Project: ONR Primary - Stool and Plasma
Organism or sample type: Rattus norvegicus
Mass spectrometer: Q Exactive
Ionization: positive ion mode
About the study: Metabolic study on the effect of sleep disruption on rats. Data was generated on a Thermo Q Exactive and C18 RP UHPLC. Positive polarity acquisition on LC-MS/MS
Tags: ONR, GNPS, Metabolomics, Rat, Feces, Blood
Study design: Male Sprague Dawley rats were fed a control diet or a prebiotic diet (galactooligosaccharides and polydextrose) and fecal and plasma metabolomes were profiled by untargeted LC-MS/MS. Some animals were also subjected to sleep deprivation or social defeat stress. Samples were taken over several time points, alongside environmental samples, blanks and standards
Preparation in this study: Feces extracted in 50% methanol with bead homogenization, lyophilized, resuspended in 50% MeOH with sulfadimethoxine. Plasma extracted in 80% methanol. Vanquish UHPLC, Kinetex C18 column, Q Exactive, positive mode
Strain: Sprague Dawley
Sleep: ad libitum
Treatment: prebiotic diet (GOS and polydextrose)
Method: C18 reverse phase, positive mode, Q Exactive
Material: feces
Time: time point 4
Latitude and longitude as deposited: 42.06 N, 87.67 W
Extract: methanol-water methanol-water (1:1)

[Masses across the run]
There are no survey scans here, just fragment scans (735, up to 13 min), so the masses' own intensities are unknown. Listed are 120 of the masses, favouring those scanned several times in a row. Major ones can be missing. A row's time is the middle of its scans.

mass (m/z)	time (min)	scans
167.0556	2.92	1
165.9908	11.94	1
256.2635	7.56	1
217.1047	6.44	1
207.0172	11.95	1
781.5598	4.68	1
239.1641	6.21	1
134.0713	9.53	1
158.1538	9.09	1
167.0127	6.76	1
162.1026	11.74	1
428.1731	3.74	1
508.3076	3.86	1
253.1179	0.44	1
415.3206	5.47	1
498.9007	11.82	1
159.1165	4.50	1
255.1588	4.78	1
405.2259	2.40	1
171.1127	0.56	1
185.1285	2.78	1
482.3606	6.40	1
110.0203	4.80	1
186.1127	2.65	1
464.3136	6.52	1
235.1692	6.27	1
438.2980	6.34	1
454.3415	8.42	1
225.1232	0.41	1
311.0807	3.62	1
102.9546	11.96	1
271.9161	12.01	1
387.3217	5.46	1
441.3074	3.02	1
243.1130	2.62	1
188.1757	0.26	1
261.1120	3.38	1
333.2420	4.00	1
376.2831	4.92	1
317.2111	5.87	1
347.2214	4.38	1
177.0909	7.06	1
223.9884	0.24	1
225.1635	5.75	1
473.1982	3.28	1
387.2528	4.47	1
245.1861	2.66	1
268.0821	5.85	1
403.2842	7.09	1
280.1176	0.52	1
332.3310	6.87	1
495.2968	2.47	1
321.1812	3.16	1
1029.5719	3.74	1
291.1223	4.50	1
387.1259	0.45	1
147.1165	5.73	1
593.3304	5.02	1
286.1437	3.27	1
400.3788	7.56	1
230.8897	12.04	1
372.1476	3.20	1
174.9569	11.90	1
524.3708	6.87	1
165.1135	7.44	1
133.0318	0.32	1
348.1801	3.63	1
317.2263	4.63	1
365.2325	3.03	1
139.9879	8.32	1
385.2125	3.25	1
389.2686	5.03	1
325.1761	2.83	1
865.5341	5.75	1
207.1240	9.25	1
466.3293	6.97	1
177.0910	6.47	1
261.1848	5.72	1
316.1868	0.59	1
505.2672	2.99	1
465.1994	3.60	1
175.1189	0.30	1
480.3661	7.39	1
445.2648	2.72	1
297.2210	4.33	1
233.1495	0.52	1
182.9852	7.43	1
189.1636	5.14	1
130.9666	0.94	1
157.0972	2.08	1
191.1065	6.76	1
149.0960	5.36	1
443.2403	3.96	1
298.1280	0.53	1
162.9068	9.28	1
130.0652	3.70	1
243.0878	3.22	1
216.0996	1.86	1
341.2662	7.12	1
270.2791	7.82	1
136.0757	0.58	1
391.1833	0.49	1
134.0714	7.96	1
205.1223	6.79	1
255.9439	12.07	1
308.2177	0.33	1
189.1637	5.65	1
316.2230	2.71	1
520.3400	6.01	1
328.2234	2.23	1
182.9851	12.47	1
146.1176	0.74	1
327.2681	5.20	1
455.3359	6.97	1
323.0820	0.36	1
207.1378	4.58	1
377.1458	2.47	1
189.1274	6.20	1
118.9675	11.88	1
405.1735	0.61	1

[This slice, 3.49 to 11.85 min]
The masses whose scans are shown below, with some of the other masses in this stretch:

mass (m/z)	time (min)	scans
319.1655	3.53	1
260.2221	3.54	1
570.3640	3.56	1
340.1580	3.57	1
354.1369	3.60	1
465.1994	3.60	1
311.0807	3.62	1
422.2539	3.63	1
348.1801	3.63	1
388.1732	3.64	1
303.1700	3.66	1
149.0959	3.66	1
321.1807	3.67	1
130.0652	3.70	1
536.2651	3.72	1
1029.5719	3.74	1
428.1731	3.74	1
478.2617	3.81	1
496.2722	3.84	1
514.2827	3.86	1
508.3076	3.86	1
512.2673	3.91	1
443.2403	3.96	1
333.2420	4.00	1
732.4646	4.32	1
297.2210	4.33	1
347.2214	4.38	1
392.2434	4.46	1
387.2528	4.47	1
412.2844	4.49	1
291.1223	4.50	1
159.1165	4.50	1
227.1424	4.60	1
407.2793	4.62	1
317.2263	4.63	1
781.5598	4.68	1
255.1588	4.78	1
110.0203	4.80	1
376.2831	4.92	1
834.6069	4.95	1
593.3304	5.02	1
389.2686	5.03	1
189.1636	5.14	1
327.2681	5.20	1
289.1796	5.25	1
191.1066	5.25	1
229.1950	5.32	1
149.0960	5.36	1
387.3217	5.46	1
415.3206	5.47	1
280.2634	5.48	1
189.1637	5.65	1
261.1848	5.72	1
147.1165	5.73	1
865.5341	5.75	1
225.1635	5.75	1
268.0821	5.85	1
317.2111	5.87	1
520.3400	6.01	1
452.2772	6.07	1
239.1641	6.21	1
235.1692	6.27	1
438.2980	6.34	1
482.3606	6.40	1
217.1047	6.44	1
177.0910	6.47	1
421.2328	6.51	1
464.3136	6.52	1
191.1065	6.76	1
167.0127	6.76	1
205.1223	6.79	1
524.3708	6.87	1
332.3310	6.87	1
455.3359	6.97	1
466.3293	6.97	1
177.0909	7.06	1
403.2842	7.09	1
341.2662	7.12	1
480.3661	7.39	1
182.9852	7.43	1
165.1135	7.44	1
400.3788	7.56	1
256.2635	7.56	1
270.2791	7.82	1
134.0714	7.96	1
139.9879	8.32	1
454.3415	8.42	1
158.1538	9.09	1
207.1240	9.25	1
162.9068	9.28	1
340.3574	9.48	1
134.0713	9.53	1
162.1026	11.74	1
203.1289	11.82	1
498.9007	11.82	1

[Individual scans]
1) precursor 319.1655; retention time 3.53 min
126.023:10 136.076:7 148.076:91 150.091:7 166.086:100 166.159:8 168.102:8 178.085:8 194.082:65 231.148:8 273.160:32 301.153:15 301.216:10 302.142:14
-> C17H23N2O4+; most likely C17H22N2O4 as [M+H]+. No structure assigned.
Annotated peaks:
- 136.076: C8H10NO+
- 148.076: C9H10NO+
- 150.091: C9H12NO+
- 166.086: C9H12NO2+
- 166.159: C11H20N+
- 168.102: C9H14NO2+
- 194.082: C10H12NO3+
- 231.148: C14H19N2O+ (C3H4O3 lost)
- 273.160: C16H21N2O2+ (CH2O2 lost)

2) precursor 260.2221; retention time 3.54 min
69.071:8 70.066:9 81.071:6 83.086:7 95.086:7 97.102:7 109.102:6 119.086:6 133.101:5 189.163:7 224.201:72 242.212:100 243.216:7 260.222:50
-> C14H30NO3+; most likely C14H29NO3 as [M+H]+. No structure assigned.
Annotated peaks:
- 69.071: C5H9+
- 70.066: C4H8N+
- 81.071: C6H9+
- 83.086: C6H11+
- 95.086: C7H11+
- 97.102: C7H13+
- 109.102: C8H13+
- 119.086: C9H11+
- 133.101: C10H13+
- 189.163: C14H21+
- 224.201: C14H26NO+ (2 H2O lost)
- 242.212: C14H28NO2+ (H2O lost)
- 260.222: C14H30NO3+ precursor

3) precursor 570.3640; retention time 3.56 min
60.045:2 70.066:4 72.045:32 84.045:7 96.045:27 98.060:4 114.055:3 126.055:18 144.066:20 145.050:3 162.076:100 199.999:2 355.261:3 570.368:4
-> C30H52NO9+; most likely C30H51NO9 as [M+H]+. No structure assigned. Likely class: Steroids and steroid derivatives.
Annotated peaks:
- 72.045: C3H6NO+
- 84.045: C4H6NO+
- 96.045: C5H6NO+
- 98.060: C5H8NO+
- 126.055: C6H8NO2+
- 144.066: C6H10NO3+
- 162.076: C6H12NO4+
- 570.368: C30H52NO9+ precursor

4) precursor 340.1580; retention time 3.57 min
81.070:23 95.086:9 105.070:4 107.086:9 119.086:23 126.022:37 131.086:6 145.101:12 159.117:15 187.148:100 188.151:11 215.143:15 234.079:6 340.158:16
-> Ion formula C17H26NO4S+; adduct and structure open.
Annotated peaks:
- 81.070: C6H9+
- 95.086: C7H11+
- 105.070: C8H9+
- 107.086: C8H11+
- 119.086: C9H11+
- 126.022: C2H8NO3S+
- 131.086: C10H11+
- 145.101: C11H13+
- 159.117: C12H15+
- 187.148: C14H19+
- 215.143: C15H19O+
- 234.079: C9H16NO4S+
- 340.158: C17H26NO4S+ precursor

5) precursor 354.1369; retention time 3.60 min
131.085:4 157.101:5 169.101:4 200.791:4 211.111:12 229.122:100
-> Best ion formula, uncertain: C17H24NO5S+.
Annotated peaks:
- 157.101: C12H13+
- 169.101: C13H13+
- 211.111: C15H15O+
- 229.122: C15H17O2+

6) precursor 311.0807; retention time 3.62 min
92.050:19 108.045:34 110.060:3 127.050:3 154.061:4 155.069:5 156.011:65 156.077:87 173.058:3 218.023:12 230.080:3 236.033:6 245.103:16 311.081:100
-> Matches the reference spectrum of Sulfadimethoxine. Formula C12H14N4O4S, ion [M+H]+, structure c1(OC)nc(NS(=O)(=O)c2ccc(N)cc2)cc(OC)n1. The spectrum does not separate it from Sulfadoxine (COc1ncnc(NS(=O)(=O)c2ccc(N)cc2)c1OC).
Annotated peaks:
- 92.050: C6H6N+
- 108.045: C6H6NO+
- 110.060: C6H8NO+
- 127.050: C5H7N2O2+
- 154.061: C6H8N3O2+
- 156.011: C6H6NO2S+
- 156.077: C6H10N3O2+
- 218.023: C6H8N3O4S+ (C6H7N lost)
- 245.103: C12H13N4O2+ (H2O2S lost)
- 311.081: C12H15N4O4S+ precursor

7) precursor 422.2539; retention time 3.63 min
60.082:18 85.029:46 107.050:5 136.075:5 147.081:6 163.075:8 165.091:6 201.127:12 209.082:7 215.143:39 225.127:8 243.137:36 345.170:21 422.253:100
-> Ion formula C23H36NO6+; adduct and structure open.
Annotated peaks:
- 60.082: C3H10N+
- 85.029: C4H5O2+
- 107.050: C7H7O+
- 136.075: C8H10NO+
- 147.081: C10H11O+
- 163.075: C10H11O2+
- 165.091: C10H13O2+
- 201.127: C14H17O+
- 209.082: C11H13O4+
- 215.143: C15H19O+
- 225.127: C16H17O+
- 243.137: C16H19O2+
- 345.170: C20H25O5+
- 422.253: C23H36NO6+ precursor

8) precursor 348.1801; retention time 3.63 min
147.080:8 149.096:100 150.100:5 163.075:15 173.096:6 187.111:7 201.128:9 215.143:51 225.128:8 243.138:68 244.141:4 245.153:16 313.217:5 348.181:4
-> Best ion formula, uncertain: C19H26NO5+.
Annotated peaks:
- 147.080: C10H11O+
- 149.096: C10H13O+
- 163.075: C10H11O2+
- 173.096: C12H13O+
- 187.111: C13H15O+
- 201.128: C14H17O+
- 215.143: C15H19O+
- 225.128: C16H17O+
- 243.138: C16H19O2+
- 245.153: C16H21O2+
- 348.181: C19H26NO5+ precursor

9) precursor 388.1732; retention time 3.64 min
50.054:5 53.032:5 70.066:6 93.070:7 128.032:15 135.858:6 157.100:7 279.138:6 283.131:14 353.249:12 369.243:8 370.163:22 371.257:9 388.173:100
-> Best ion formula, uncertain: C19H27NNaO6+.
Annotated peaks:
- 70.066: C4H8N+
- 93.070: C7H9+
- 128.032: C3H7NNaO3+
- 157.100: C12H13+
- 283.131: C16H20NaO3+
- 370.163: C19H25NNaO5+ (H2O lost)
- 388.173: C19H27NNaO6+ precursor

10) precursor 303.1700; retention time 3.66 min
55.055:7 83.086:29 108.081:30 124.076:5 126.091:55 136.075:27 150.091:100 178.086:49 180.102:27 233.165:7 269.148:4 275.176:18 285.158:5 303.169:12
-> Ion formula C17H23N2O3+; adduct and structure open.
Annotated peaks:
- 55.055: C4H7+
- 83.086: C6H11+
- 108.081: C7H10N+
- 124.076: C7H10NO+
- 126.091: C7H12NO+
- 136.075: C8H10NO+
- 150.091: C9H12NO+
- 178.086: C10H12NO2+
- 180.102: C10H14NO2+
- 233.165: C14H21N2O+ (C3H2O2 lost)
- 275.176: C16H23N2O2+ (CO lost)
- 303.169: C17H23N2O3+ precursor

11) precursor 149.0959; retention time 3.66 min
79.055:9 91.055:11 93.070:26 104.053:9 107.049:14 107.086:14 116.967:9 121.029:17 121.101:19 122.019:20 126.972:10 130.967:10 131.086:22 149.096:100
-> Ion formula C10H13O+; adduct and structure open.
Annotated peaks:
- 79.055: C6H7+ (C4H6O lost)
- 91.055: C7H7+ (C3H6O lost)
- 93.070: C7H9+ (C3H4O lost)
- 107.049: C7H7O+ (C3H6 lost)
- 107.086: C8H11+ (C2H2O lost)
- 121.101: C9H13+ (CO lost)
- 131.086: C10H11+ (H2O lost)
- 149.096: C10H13O+ precursor
Structure candidates for C10H12O [M+H]+, most likely first:
- deca-2,6-dien-4-ynal, CCCC=CC#CC=CC=O, p=11%
- not listed, p=89%

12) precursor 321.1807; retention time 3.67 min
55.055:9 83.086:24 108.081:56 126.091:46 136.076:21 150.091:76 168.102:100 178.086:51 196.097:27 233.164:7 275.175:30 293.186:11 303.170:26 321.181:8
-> C17H25N2O4+; most likely C17H24N2O4 as [M+H]+. No structure assigned.
Annotated peaks:
- 55.055: C4H7+
- 83.086: C6H11+
- 108.081: C7H10N+
- 126.091: C7H12NO+
- 136.076: C8H10NO+
- 150.091: C9H12NO+
- 168.102: C9H14NO2+
- 178.086: C10H12NO2+
- 196.097: C10H14NO3+
- 233.164: C14H21N2O+ (C3H4O3 lost)
- 275.175: C16H23N2O2+ (CH2O2 lost)
- 293.186: C16H25N2O3+ (CO lost)
- 303.170: C17H23N2O3+ (H2O lost)
- 321.181: C17H25N2O4+ precursor

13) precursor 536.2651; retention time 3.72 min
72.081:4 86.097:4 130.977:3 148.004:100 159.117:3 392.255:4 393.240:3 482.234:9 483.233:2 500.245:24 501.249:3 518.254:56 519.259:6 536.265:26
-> C26H43NNaO7S+; most likely C26H43NO7S as [M+Na]+. No structure assigned. Likely class: Steroids and steroid derivatives.
Annotated peaks:
- 518.254: C26H41NNaO6S+ (H2O lost)
- 536.265: C26H43NNaO7S+ precursor
Structure candidates for C26H43NO7S [M+Na]+, most likely first:
- 7-oxo-taurodeoxycholate, CC(CCC(=O)NCCS(=O)(=O)O)C1CCC2C3C(=O)CC4CC(O)CCC4(C)C3CC(O)C12C, p=10%
- not listed, p=90%

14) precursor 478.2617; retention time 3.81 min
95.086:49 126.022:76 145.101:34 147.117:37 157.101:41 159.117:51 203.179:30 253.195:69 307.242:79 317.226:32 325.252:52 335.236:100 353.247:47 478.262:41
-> Ion formula C26H40NO5S+; adduct and structure open. Likely class: Steroids and steroid derivatives. Possibly formed in the source.
Annotated peaks:
- 95.086: C7H11+
- 126.022: C2H8NO3S+
- 145.101: C11H13+
- 147.117: C11H15+
- 157.101: C12H13+
- 159.117: C12H15+
- 203.179: C15H23+
- 253.195: C19H25+
- 307.242: C23H31+
- 317.226: C24H29+
- 325.252: C23H33O+
- 335.236: C24H31O+
- 353.247: C24H33O2+
- 478.262: C26H40NO5S+ precursor

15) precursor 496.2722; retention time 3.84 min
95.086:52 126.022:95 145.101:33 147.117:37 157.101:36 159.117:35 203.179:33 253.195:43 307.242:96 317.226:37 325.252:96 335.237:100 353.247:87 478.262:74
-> Ion formula C26H42NO6S+; adduct and structure open. Likely class: Steroids and steroid derivatives.
Annotated peaks:
- 95.086: C7H11+
- 126.022: C2H8NO3S+
- 145.101: C11H13+
- 147.117: C11H15+
- 157.101: C12H13+
- 159.117: C12H15+
- 203.179: C15H23+
- 253.195: C19H25+
- 307.242: C23H31+
- 317.226: C24H29+
- 325.252: C23H33O+
- 335.237: C24H31O+
- 353.247: C24H33O2+
- 478.262: C26H40NO5S+ (H2O lost)

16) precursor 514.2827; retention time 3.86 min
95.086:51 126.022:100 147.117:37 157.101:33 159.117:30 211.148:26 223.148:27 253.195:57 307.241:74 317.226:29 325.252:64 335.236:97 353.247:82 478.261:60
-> C26H44NO7S+; most likely C26H43NO7S as [M+H]+. No structure assigned. Likely class: Steroids and steroid derivatives.
Annotated peaks:
- 95.086: C7H11+
- 126.022: C2H8NO3S+
- 147.117: C11H15+
- 157.101: C12H13+
- 159.117: C12H15+
- 211.148: C16H19+
- 223.148: C17H19+
- 253.195: C19H25+
- 307.241: C23H31+
- 317.226: C24H29+
- 325.252: C23H33O+
- 353.247: C24H33O2+
- 478.261: C26H40NO5S+ (2 H2O lost)
Structure candidates for C26H43NO7S [M+H]+, most likely first:
- CC(=CCC(=O)NCCS(=O)(=O)O)C1CCC2C3C(O)C(O)C4CC(O)CCC4(C)C3CCC12C (in silico), p=20%
- CC(C=CC(=O)NCCS(=O)(=O)O)C1CCC2C3C(O)CC4CC(O)CCC4(C)C3CC(O)C12C (in silico), p=3%
- not listed, p=77%

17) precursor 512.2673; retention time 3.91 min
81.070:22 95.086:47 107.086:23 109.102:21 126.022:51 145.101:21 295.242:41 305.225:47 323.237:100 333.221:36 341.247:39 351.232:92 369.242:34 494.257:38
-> C26H42NO7S+; most likely C26H41NO7S as [M+H]+. No structure assigned. Likely class: Steroids and steroid derivatives.
Annotated peaks:
- 81.070: C6H9+
- 95.086: C7H11+
- 107.086: C8H11+
- 109.102: C8H13+
- 126.022: C2H8NO3S+
- 145.101: C11H13+
- 295.242: C22H31+
- 305.225: C23H29+
- 323.237: C23H31O+
- 333.221: C24H29O+
- 341.247: C23H33O2+
- 351.232: C24H31O2+
- 369.242: C24H33O3+
- 494.257: C26H40NO6S+ (H2O lost)

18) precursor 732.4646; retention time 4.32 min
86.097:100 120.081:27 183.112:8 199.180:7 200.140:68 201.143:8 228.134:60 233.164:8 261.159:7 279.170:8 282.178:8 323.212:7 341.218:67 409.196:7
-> C37H62N7O8+; most likely C37H61N7O8 as [M+H]+. No structure assigned.
Annotated peaks:
- 86.097: C5H12N+
- 120.081: C8H10N+
- 183.112: C9H15N2O2+
- 200.140: C9H18N3O2+
- 228.134: C10H18N3O3+
- 279.170: C15H23N2O3+
- 282.178: C9H24N5O5+
- 323.212: C21H27N2O+

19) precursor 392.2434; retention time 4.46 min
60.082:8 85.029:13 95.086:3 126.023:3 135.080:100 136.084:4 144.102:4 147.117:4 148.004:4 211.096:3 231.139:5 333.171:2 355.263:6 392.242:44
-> Ion formula C22H34NO5+; adduct and structure open.
Annotated peaks:
- 60.082: C3H10N+
- 85.029: C4H5O2+
- 135.080: C9H11O+
- 231.139: C15H19O2+
- 392.242: C22H34NO5+ precursor

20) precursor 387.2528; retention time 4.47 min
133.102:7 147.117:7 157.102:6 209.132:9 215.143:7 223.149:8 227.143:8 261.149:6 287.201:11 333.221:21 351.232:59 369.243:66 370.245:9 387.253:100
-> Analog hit: Dehydrocholic acid | CC(CCC(=O)O)C1CCC2C3C(=O)CC4CC(=O)CCC4(C)C3CC(=O)C12C | [M+H-H2O]+ | delta +2.0157 | +H2. That gives C24H35O4+. Treat the relationship as a lead only.
Annotated peaks:
- 133.102: C10H13+
- 147.117: C11H15+
- 157.102: C12H13+
- 209.132: C16H17+
- 215.143: C15H19O+
- 223.149: C17H19+
- 227.143: C16H19O+
- 261.149: C16H21O3+
- 333.221: C24H29O+ (3 H2O lost)
- 351.232: C24H31O2+ (2 H2O lost)
- 369.243: C24H33O3+ (H2O lost)
- 387.253: C24H35O4+ precursor

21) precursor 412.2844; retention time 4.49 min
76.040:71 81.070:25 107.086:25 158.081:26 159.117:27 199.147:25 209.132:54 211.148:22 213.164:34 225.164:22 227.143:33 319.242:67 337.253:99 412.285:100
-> Ion formula C26H38NO3+; adduct and structure open. Likely class: Steroids and steroid derivatives.
Annotated peaks:
- 76.040: C2H6NO2+
- 81.070: C6H9+
- 107.086: C8H11+
- 158.081: C7H12NO3+
- 159.117: C12H15+
- 199.147: C15H19+
- 209.132: C16H17+
- 211.148: C16H19+
- 213.164: C16H21+
- 225.164: C17H21+
- 227.143: C16H19O+
- 319.242: C24H31+ (C2H7NO3 lost)
- 337.253: C24H33O+ (C2H5NO2 lost)
- 412.285: C26H38NO3+ precursor

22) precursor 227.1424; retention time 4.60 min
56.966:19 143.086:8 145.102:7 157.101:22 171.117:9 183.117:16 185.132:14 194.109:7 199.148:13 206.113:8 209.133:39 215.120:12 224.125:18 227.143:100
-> Ion formula C16H19O+; adduct and structure open.
Annotated peaks:
- 143.086: C11H11+ (C5H8O lost)
- 145.102: C11H13+ (C5H6O lost)
- 157.101: C12H13+ (C4H6O lost)
- 171.117: C13H15+ (C3H4O lost)
- 183.117: C14H15+ (C2H4O lost)
- 185.132: C14H17+ (C2H2O lost)
- 194.109: C15H14+•
- 199.148: C15H19+ (CO lost)
- 209.133: C16H17+ (H2O lost)
- 227.143: C16H19O+ precursor

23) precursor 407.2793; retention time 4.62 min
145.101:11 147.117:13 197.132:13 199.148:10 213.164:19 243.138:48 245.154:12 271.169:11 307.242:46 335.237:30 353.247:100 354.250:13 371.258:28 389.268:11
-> Putatively 3-alpha-7-beta-12-keto (C24H38O5, [M+H]+): CC(CCC(=O)O)C1CCC2C3C(O)CC4CC(O)CCC4(C)C3CC(=O)C12C.
Annotated peaks:
- 145.101: C11H13+
- 147.117: C11H15+
- 197.132: C15H17+
- 199.148: C15H19+
- 213.164: C16H21+
- 245.154: C16H21O2+
- 307.242: C23H31+
- 335.237: C24H31O+
- 353.247: C24H33O2+ (3 H2O lost)
- 371.258: C24H35O3+ (2 H2O lost)
- 389.268: C24H37O4+ (H2O lost)

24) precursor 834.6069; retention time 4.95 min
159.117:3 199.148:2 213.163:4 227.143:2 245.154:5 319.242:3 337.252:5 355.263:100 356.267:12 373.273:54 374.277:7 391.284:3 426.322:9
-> Ion formula C48H84NO10+; adduct and structure open.
Annotated peaks:
- 213.163: C16H21+
- 245.154: C16H21O2+
- 337.252: C24H33O+
- 355.263: C24H35O2+
- 373.273: C24H37O3+
- 426.322: C24H44NO5+

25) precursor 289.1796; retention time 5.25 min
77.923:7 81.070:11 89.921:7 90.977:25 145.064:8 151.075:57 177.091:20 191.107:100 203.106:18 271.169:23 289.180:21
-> Ion formula C18H25O3+; adduct and structure open.
Annotated peaks:
- 81.070: C6H9+
- 151.075: C9H11O2+
- 177.091: C11H13O2+
- 191.107: C12H15O2+ (C6H10O lost)
- 203.106: C13H15O2+ (C5H10O lost)
- 271.169: C18H23O2+ (H2O lost)
- 289.180: C18H25O3+ precursor

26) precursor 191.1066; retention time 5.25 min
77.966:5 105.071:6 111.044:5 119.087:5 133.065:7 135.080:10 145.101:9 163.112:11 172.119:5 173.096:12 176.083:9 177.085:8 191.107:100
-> Ion formula C12H15O2+; adduct and structure open.
Annotated peaks:
- 105.071: C8H9+ (C4H6O2 lost)
- 111.044: C6H7O2+ (C6H8 lost)
- 119.087: C9H11+ (C3H4O2 lost)
- 133.065: C9H9O+ (C3H6O lost)
- 135.080: C9H11O+ (C3H4O lost)
- 145.101: C11H13+ (CH2O2 lost)
- 163.112: C11H15O+ (CO lost)
- 173.096: C12H13O+ (H2O lost)
- 176.083: C11H12O2+•
- 191.107: C12H15O2+ precursor

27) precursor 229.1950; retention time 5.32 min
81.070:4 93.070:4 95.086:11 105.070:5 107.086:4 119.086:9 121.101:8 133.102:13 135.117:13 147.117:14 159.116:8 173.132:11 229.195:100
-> Ion formula C17H25+; adduct and structure open.
Annotated peaks:
- 81.070: C6H9+
- 93.070: C7H9+
- 95.086: C7H11+
- 105.070: C8H9+
- 107.086: C8H11+
- 119.086: C9H11+
- 121.101: C9H13+
- 133.102: C10H13+ (C7H12 lost)
- 135.117: C10H15+ (C7H10 lost)
- 147.117: C11H15+ (C6H10 lost)
- 159.116: C12H15+ (C5H10 lost)
- 173.132: C13H17+ (C4H8 lost)
- 229.195: C17H25+ precursor

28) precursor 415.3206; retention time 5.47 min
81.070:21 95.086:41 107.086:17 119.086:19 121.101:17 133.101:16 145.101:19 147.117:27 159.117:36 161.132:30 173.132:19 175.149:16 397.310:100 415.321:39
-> Ion formula C27H43O3+; adduct and structure open. Likely class: Steroids and steroid derivatives.
Annotated peaks:
- 81.070: C6H9+
- 95.086: C7H11+
- 107.086: C8H11+
- 119.086: C9H11+
- 121.101: C9H13+
- 133.101: C10H13+
- 145.101: C11H13+
- 147.117: C11H15+
- 159.117: C12H15+
- 161.132: C12H17+
- 173.132: C13H17+
- 175.149: C13H19+
- 397.310: C27H41O2+ (H2O lost)
- 415.321: C27H43O3+ precursor

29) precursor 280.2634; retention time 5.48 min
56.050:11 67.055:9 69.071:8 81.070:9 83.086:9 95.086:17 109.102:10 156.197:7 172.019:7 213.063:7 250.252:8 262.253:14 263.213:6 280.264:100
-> Ion formula C18H34NO+; adduct and structure open.
Annotated peaks:
- 56.050: C3H6N+
- 67.055: C5H7+
- 69.071: C5H9+
- 81.070: C6H9+
- 83.086: C6H11+
- 95.086: C7H11+
- 109.102: C8H13+
- 250.252: C17H32N+ (CH2O lost)
- 262.253: C18H32N+ (H2O lost)
- 280.264: C18H34NO+ precursor

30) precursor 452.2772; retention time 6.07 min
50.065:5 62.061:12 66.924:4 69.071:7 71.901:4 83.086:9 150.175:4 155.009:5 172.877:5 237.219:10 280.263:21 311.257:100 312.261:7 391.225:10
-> [M+H]+ of LPE 16:1, C21H42NO7P (rule-based lipid annotation). The chain is known only by its carbons and double bonds.
Annotated peaks:
- 62.061: C2H8NO+
- 69.071: C5H9+
- 83.086: C6H11+
- 280.263: C18H34NO+
- 311.257: C19H35O3+
- 391.225: C19H36O6P+ (C2H7NO lost)

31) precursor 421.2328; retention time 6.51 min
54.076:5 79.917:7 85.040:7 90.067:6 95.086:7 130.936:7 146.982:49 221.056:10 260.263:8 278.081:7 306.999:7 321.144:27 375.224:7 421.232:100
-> [M+Na]+ of C18H39O7P: Tri(butoxyethyl)phosphate, CCCCOCCOP(=O)(OCCOCCCC)OCCOCCCC, or an isomer much like it.
Annotated peaks:
- 95.086: C7H11+
- 146.982: C2H5NaO4P+
- 221.056: C6H15NaO5P+
- 321.144: C12H27NaO6P+
- 421.232: C18H39NaO7P+ precursor
Structure candidates for C18H39O7P [M+Na]+, most likely first:
- Tri(butoxyethyl)phosphate, CCCCOCCOP(=O)(OCCOCCCC)OCCOCCCC, p=47%
- not listed, p=53%

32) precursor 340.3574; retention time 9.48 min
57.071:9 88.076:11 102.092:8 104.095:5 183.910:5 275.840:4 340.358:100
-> C22H46NO+; most likely C22H45NO as [M+H]+. No structure assigned.
Annotated peaks:
- 57.071: C4H9+
- 88.076: C4H10NO+
- 102.092: C5H12NO+
- 340.358: C22H46NO+ precursor
Structure candidates for C22H45NO [M+H]+, most likely first:
- Docosanamide, CCCCCCCCCCCCCCCCCCCCCC(N)=O, p=10%
- 4-octadecylmorpholine, CCCCCCCCCCCCCCCCCCN1CCOCC1, p=7%
- not listed, p=83%

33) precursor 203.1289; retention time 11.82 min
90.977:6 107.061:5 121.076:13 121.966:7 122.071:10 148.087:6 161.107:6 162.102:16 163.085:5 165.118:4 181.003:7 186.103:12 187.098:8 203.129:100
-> Ion formula C11H15N4+; adduct and structure open.
Annotated peaks:
- 107.061: C6H7N2+ (C5H8N2 lost)
- 121.076: C7H9N2+ (C4H6N2 lost)
- 122.071: C6H8N3+ (C5H7N lost)
- 148.087: C8H10N3+ (C3H5N lost)
- 161.107: C10H13N2+ (CH2N2 lost)
- 162.102: C9H12N3+ (C2H3N lost)
- 186.103: C11H12N3+ (NH3 lost)
- 187.098: C10H11N4+ (CH4 lost)
- 203.129: C11H15N4+ precursor

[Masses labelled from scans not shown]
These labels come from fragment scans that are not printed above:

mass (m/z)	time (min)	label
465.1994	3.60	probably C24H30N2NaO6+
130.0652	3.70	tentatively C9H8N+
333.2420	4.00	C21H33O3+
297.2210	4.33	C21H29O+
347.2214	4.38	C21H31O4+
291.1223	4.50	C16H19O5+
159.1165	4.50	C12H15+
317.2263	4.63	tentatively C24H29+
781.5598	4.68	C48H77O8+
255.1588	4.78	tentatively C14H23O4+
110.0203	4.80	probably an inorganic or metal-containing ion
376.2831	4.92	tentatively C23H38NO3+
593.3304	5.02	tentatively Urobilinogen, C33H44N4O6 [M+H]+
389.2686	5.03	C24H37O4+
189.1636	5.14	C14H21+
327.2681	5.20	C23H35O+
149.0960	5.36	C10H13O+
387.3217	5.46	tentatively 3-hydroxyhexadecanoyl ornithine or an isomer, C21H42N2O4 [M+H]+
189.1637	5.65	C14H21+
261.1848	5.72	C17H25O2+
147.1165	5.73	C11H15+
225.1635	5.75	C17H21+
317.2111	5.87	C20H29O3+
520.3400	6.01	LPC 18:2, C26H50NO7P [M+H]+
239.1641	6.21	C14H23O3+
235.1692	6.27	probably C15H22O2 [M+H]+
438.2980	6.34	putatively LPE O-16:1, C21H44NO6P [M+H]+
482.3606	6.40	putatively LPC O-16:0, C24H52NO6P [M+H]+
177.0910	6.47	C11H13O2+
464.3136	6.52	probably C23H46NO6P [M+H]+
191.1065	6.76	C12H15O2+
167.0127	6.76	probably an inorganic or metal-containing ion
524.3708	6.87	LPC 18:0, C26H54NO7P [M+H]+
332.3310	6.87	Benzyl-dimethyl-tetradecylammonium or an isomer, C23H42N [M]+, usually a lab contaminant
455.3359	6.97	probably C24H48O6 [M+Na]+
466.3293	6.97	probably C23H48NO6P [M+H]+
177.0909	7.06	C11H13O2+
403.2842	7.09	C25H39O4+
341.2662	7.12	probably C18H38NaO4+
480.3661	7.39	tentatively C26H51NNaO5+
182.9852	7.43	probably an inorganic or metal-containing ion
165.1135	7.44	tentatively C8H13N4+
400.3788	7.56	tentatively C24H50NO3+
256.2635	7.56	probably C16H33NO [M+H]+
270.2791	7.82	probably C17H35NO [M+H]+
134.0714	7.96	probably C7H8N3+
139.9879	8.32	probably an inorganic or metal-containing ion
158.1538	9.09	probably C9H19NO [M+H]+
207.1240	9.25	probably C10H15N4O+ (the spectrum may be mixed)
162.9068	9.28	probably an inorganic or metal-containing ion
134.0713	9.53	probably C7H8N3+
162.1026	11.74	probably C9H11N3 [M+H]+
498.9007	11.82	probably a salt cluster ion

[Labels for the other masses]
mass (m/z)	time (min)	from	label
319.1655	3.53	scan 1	probably C17H22N2O4 [M+H]+
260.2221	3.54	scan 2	probably C14H29NO3 [M+H]+
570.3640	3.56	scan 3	probably C30H51NO9 [M+H]+
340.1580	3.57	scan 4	C17H26NO4S+
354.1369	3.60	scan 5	tentatively C17H24NO5S+
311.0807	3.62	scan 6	putatively Sulfadimethoxine or an isomer, C12H14N4O4S [M+H]+, often an added standard
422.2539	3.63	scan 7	C23H36NO6+
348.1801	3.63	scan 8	tentatively C19H26NO5+
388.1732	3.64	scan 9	tentatively C19H27NNaO6+
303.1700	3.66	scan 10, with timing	probably [M+H-H2O]+ of the molecule that gives 321.1807 (C17H24N2O4)
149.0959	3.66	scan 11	C10H13O+
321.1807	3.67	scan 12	probably C17H24N2O4 [M+H]+
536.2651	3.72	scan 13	probably C26H43NO7S [M+Na]+
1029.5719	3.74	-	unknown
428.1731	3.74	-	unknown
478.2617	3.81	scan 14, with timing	probably [M+H-2H2O]+ of the molecule that gives 514.2827 (C26H43NO7S)
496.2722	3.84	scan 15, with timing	probably [M+H-H2O]+ of the molecule that gives 514.2827 (C26H43NO7S)
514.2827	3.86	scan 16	probably C26H43NO7S [M+H]+
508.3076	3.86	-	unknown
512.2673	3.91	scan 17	probably C26H41NO7S [M+H]+
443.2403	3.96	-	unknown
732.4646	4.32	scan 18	probably C37H61N7O8 [M+H]+
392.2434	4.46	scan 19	C22H34NO5+
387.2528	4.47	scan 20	C24H35O4+
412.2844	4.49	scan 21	C26H38NO3+
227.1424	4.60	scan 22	C16H19O+
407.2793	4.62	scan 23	putatively 3-alpha-7-beta-12-keto, C24H38O5 [M+H]+
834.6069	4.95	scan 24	C48H84NO10+
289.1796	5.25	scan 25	C18H25O3+
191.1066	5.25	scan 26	C12H15O2+
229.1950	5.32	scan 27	C17H25+
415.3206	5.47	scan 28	C27H43O3+
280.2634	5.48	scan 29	C18H34NO+
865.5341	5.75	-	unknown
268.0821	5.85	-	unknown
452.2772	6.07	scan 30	LPE 16:1, C21H42NO7P [M+H]+
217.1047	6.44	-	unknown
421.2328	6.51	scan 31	Tri(butoxyethyl)phosphate or an isomer, C18H39O7P [M+Na]+, usually a lab contaminant
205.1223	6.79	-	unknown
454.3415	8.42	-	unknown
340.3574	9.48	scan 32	probably C22H45NO [M+H]+
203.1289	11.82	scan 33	C11H15N4+

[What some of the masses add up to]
- At 3.67 min, 2 masses probably come from one molecule, C17H24N2O4: 321.1807 [M+H]+ and 303.1700 [M+H-H2O]+.
- At 3.86 min, 3 masses probably come from one molecule, C26H43NO7S: 514.2827 [M+H]+, 496.2722 [M+H-H2O]+ and 478.2617 [M+H-2H2O]+.